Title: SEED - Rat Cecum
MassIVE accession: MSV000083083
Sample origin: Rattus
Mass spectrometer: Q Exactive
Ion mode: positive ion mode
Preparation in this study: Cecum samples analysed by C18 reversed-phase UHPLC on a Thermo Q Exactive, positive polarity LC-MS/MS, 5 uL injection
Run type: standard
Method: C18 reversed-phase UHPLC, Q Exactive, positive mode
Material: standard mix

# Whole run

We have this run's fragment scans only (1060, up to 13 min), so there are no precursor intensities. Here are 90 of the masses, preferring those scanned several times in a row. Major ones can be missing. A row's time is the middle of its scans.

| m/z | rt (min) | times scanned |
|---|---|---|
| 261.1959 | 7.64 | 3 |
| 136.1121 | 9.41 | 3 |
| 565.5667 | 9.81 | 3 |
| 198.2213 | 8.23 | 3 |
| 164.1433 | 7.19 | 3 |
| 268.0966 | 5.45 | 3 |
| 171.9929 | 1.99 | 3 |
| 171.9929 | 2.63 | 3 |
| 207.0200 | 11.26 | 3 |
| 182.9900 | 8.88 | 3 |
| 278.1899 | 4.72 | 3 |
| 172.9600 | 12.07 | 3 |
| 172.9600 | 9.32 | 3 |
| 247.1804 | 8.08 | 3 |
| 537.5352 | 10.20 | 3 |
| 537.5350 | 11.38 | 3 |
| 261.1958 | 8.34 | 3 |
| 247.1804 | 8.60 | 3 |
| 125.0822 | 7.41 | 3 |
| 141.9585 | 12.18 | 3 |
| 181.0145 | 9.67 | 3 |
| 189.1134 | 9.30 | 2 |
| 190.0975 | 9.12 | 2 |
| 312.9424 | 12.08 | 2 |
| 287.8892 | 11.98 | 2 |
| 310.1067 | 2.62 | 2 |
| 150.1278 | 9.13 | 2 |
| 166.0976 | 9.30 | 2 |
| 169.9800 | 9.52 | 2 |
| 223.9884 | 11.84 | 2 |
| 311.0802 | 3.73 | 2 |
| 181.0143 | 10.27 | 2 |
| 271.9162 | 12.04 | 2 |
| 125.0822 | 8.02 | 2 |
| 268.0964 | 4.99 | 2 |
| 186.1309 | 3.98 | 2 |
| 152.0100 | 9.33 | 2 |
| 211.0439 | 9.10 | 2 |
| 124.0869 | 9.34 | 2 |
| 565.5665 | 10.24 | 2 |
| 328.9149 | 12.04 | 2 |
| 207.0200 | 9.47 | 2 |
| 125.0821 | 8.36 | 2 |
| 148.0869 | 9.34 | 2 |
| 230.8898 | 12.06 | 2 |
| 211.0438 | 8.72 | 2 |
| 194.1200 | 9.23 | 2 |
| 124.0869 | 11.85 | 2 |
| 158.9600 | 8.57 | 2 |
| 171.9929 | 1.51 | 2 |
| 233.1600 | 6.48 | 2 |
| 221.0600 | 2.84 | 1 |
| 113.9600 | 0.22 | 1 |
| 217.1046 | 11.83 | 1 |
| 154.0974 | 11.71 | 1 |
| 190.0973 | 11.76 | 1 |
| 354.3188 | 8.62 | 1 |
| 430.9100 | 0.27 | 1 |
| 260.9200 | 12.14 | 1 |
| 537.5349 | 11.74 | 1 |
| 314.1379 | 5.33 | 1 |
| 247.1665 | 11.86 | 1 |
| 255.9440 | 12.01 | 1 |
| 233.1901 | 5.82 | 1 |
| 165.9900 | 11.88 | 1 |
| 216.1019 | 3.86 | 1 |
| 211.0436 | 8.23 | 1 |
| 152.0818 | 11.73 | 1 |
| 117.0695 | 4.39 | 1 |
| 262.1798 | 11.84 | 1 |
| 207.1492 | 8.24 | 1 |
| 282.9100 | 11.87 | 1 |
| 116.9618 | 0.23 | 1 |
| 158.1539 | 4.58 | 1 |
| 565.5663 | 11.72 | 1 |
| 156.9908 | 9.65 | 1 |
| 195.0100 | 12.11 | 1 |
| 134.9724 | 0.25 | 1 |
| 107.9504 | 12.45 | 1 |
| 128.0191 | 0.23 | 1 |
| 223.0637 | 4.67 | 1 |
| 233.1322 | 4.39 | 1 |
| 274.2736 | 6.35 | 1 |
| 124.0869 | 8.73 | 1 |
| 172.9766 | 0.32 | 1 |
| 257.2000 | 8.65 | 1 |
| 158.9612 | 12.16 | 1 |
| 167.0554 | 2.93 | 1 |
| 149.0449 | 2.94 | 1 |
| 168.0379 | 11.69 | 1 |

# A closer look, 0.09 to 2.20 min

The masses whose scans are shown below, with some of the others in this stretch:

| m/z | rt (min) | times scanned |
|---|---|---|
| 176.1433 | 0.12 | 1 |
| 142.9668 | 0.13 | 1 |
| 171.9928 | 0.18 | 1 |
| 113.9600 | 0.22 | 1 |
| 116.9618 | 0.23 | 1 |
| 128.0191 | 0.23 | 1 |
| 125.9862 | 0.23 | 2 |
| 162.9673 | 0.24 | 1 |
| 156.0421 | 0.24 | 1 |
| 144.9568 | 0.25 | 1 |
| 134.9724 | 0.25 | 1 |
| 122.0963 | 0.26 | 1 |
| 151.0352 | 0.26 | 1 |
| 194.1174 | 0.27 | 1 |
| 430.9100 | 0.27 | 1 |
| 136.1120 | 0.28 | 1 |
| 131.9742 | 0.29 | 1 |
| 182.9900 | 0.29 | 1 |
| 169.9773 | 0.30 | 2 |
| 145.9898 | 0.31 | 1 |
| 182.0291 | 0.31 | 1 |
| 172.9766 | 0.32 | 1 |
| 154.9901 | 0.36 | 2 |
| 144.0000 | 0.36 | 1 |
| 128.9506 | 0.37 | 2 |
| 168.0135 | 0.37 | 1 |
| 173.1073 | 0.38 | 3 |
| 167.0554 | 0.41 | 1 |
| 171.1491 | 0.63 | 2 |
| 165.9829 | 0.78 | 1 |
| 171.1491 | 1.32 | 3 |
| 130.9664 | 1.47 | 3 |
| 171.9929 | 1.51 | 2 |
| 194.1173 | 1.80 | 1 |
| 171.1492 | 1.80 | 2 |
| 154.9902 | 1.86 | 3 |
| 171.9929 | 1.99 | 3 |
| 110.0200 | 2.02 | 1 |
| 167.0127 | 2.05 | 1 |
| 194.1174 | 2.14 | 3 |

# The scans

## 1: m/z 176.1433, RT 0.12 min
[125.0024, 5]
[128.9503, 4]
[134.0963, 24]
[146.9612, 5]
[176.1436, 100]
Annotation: The ion is C12H18N+. Confidence 0.97.
Peak assignments:
  m/z 134.0963 C9H12N+ (loss of C3H6)
  m/z 176.1436 C12H18N+ (precursor)

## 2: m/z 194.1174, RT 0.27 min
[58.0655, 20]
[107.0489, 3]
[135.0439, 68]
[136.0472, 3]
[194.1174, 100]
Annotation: [M]+ of C11H16NO2; best candidate, uncertain: (4-carboxyphenyl)methyl-trimethylazanium, C[N+](C)(C)Cc1ccc(C(=O)O)cc1. Confidence 0.58.
Possible structures for C11H16NO2 [M]+ (probability):
  (4-carboxyphenyl)methyl-trimethylazanium, C[N+](C)(C)Cc1ccc(C(=O)O)cc1: 58%
  (3-carboxyphenyl)methyl-trimethylazanium, C[N+](C)(C)Cc1cccc(C(=O)O)c1: 6%
  other: 36%
Peak assignments:
  m/z 58.0655 C3H8N+ (loss of C8H8O2)
  m/z 107.0489 C7H7O+ (loss of C4H9NO)
  m/z 135.0439 C8H7O2+ (loss of C3H9N)
  m/z 194.1174 C11H16NO2+ (precursor)

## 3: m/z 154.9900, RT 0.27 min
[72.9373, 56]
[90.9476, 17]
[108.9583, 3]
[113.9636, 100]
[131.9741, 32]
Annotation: Likely inorganic or metal-containing ion. Confidence 0.80.

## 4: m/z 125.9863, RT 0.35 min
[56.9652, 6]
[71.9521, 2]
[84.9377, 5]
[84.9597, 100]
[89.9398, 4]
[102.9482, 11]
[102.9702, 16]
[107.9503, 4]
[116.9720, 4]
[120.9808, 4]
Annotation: Likely inorganic or metal-containing ion. Confidence 0.80.

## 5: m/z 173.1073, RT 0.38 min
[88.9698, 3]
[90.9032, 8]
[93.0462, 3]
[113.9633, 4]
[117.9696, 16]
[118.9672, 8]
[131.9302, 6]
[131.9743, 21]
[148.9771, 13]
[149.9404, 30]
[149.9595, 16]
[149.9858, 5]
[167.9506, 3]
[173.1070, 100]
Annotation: Likely inorganic or metal-containing ion. A better scan would help confirm this. Confidence 0.78.

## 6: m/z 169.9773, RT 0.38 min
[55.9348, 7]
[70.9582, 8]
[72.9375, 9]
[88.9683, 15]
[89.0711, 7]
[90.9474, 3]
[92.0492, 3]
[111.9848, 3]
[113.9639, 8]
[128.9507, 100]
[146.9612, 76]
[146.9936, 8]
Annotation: Likely inorganic or metal-containing ion. Confidence 0.80.

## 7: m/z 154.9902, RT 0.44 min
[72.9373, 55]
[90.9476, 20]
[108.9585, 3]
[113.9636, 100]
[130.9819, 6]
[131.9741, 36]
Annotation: Likely inorganic or metal-containing ion. Confidence 0.80.

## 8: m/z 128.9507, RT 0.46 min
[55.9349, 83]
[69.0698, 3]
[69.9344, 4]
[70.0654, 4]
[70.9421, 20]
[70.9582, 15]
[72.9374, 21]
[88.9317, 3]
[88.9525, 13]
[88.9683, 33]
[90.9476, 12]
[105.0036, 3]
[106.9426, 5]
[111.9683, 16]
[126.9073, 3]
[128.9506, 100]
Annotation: Likely inorganic or metal-containing ion. Confidence 0.80.

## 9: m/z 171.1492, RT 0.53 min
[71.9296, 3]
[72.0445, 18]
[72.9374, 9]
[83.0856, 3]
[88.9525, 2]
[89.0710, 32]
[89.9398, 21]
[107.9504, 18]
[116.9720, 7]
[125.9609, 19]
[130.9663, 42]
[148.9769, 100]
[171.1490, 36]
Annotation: Tentative composition C9H19N2O+. Some main peaks are unassigned, so the spectrum may be mixed.

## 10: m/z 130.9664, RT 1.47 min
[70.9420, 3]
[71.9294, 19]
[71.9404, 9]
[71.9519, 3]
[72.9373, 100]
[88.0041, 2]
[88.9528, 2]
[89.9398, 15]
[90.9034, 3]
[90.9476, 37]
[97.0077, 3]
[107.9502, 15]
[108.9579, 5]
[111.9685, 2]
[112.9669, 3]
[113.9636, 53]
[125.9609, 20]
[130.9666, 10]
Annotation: Likely inorganic or metal-containing ion. Confidence 0.80.

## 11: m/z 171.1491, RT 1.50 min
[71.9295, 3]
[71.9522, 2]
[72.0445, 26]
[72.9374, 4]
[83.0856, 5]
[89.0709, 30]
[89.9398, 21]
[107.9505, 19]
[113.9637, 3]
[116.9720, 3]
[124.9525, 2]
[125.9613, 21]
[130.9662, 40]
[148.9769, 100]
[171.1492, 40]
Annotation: Tentative composition C9H19N2O+. Some main peaks are unassigned, so the spectrum may be mixed.

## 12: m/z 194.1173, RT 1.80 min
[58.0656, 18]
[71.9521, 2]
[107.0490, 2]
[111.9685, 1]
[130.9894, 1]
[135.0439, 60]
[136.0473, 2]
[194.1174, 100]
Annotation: [M]+ of C11H16NO2; best candidate, uncertain: (4-carboxyphenyl)methyl-trimethylazanium, C[N+](C)(C)Cc1ccc(C(=O)O)cc1. Confidence 0.58.
Possible structures for C11H16NO2 [M]+ (probability):
  (4-carboxyphenyl)methyl-trimethylazanium, C[N+](C)(C)Cc1ccc(C(=O)O)cc1: 58%
  (3-carboxyphenyl)methyl-trimethylazanium, C[N+](C)(C)Cc1cccc(C(=O)O)c1: 6%
  other: 36%
Peak assignments:
  m/z 58.0656 C3H8N+ (loss of C8H8O2)
  m/z 135.0439 C8H7O2+ (loss of C3H9N)
  m/z 194.1174 C11H16NO2+ (precursor)

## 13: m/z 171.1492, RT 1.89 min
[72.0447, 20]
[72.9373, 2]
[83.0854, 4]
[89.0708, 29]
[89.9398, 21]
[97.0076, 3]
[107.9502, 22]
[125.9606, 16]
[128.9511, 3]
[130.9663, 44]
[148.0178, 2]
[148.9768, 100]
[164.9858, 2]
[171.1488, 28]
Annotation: Tentative composition C9H19N2O+. Some main peaks are unassigned, so the spectrum may be mixed.

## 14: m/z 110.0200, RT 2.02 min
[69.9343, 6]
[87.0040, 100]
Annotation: Likely inorganic or metal-containing ion. A better scan would help confirm this. Confidence 0.90.

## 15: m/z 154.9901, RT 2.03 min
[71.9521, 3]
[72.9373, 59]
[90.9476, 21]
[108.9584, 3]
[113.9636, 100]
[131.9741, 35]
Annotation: Likely inorganic or metal-containing ion. Confidence 0.80.

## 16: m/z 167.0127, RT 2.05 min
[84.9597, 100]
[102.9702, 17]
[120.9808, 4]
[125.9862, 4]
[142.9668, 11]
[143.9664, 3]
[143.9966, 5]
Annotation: Likely inorganic or metal-containing ion. Confidence 0.80.

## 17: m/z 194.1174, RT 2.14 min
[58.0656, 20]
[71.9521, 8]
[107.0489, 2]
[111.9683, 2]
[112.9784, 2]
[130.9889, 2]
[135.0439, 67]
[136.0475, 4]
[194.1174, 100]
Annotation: Ion C11H16NO2+, likely [M]+ of C11H16NO2; structure open. Confidence 0.80.
Possible structures for C11H16NO2 [M]+ (probability):
  (4-carboxyphenyl)methyl-trimethylazanium, C[N+](C)(C)Cc1ccc(C(=O)O)cc1: 48%
  (3-carboxyphenyl)methyl-trimethylazanium, C[N+](C)(C)Cc1cccc(C(=O)O)c1: 3%
  other: 49%
Peak assignments:
  m/z 58.0656 C3H8N+ (loss of C8H8O2)
  m/z 135.0439 C8H7O2+ (loss of C3H9N)
  m/z 194.1174 C11H16NO2+ (precursor)

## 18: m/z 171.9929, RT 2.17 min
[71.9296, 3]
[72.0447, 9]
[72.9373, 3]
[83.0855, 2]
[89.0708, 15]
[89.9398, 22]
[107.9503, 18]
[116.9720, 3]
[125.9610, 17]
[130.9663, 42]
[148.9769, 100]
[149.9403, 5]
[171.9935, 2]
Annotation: Likely inorganic or metal-containing ion. Confidence 0.80.

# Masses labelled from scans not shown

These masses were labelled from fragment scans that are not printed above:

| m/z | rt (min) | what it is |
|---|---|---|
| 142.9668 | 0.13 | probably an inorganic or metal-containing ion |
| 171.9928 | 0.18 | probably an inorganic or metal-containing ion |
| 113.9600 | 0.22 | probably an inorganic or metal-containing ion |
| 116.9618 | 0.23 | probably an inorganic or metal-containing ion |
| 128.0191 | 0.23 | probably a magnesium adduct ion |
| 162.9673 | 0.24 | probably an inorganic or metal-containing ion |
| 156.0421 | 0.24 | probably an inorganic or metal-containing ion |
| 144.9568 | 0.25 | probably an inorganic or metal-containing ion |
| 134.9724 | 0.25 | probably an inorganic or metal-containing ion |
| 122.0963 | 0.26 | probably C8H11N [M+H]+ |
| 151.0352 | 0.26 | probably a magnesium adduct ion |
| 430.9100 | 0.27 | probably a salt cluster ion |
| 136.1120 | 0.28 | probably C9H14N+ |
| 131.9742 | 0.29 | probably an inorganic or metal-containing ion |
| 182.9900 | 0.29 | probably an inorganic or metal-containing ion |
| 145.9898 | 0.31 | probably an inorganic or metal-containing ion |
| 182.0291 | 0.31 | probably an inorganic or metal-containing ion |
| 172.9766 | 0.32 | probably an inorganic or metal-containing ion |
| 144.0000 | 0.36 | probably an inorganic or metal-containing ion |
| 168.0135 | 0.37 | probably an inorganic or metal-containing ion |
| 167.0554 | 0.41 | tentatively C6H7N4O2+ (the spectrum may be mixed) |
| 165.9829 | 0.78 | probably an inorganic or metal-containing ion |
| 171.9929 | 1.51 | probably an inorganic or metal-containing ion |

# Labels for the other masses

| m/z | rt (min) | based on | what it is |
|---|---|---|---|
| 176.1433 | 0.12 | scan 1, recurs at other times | C12H18N+ (perhaps background, or a peak's tail) |
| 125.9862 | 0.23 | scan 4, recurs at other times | probably an inorganic or metal-containing ion (perhaps background, or a peak's tail) |
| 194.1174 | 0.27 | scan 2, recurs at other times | tentatively (4-carboxyphenyl)methyl-trimethylazanium, C11H16NO2 [M]+, usually a lab contaminant (perhaps background, or a peak's tail) |
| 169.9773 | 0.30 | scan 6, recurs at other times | probably an inorganic or metal-containing ion (perhaps background, or a peak's tail) |
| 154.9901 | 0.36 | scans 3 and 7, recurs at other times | probably an inorganic or metal-containing ion (perhaps background, or a peak's tail) |
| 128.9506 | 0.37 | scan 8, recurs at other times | probably an inorganic or metal-containing ion (perhaps background, or a peak's tail) |
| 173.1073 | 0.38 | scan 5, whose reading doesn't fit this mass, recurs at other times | unknown (perhaps background, or a peak's tail) |
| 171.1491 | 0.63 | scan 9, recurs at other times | tentatively C9H19N2O+ (the spectrum may be mixed) (perhaps background, or a peak's tail) |
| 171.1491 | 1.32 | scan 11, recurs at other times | tentatively C9H19N2O+ (the spectrum may be mixed) (perhaps background, or a peak's tail) |
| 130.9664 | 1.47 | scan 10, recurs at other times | probably an inorganic or metal-containing ion (perhaps background, or a peak's tail) |
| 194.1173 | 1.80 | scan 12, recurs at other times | tentatively (4-carboxyphenyl)methyl-trimethylazanium, C11H16NO2 [M]+, usually a lab contaminant (perhaps background, or a peak's tail) |
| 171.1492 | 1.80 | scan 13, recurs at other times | tentatively C9H19N2O+ (the spectrum may be mixed) (perhaps background, or a peak's tail) |
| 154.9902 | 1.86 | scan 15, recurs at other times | probably an inorganic or metal-containing ion (perhaps background, or a peak's tail) |
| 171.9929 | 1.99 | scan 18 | probably an inorganic or metal-containing ion |
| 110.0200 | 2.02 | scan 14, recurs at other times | probably an inorganic or metal-containing ion (perhaps background, or a peak's tail) |
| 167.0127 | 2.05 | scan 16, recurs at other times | probably an inorganic or metal-containing ion (perhaps background, or a peak's tail) |
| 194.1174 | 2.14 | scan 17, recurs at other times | probably C11H16NO2 [M]+ (perhaps background, or a peak's tail) |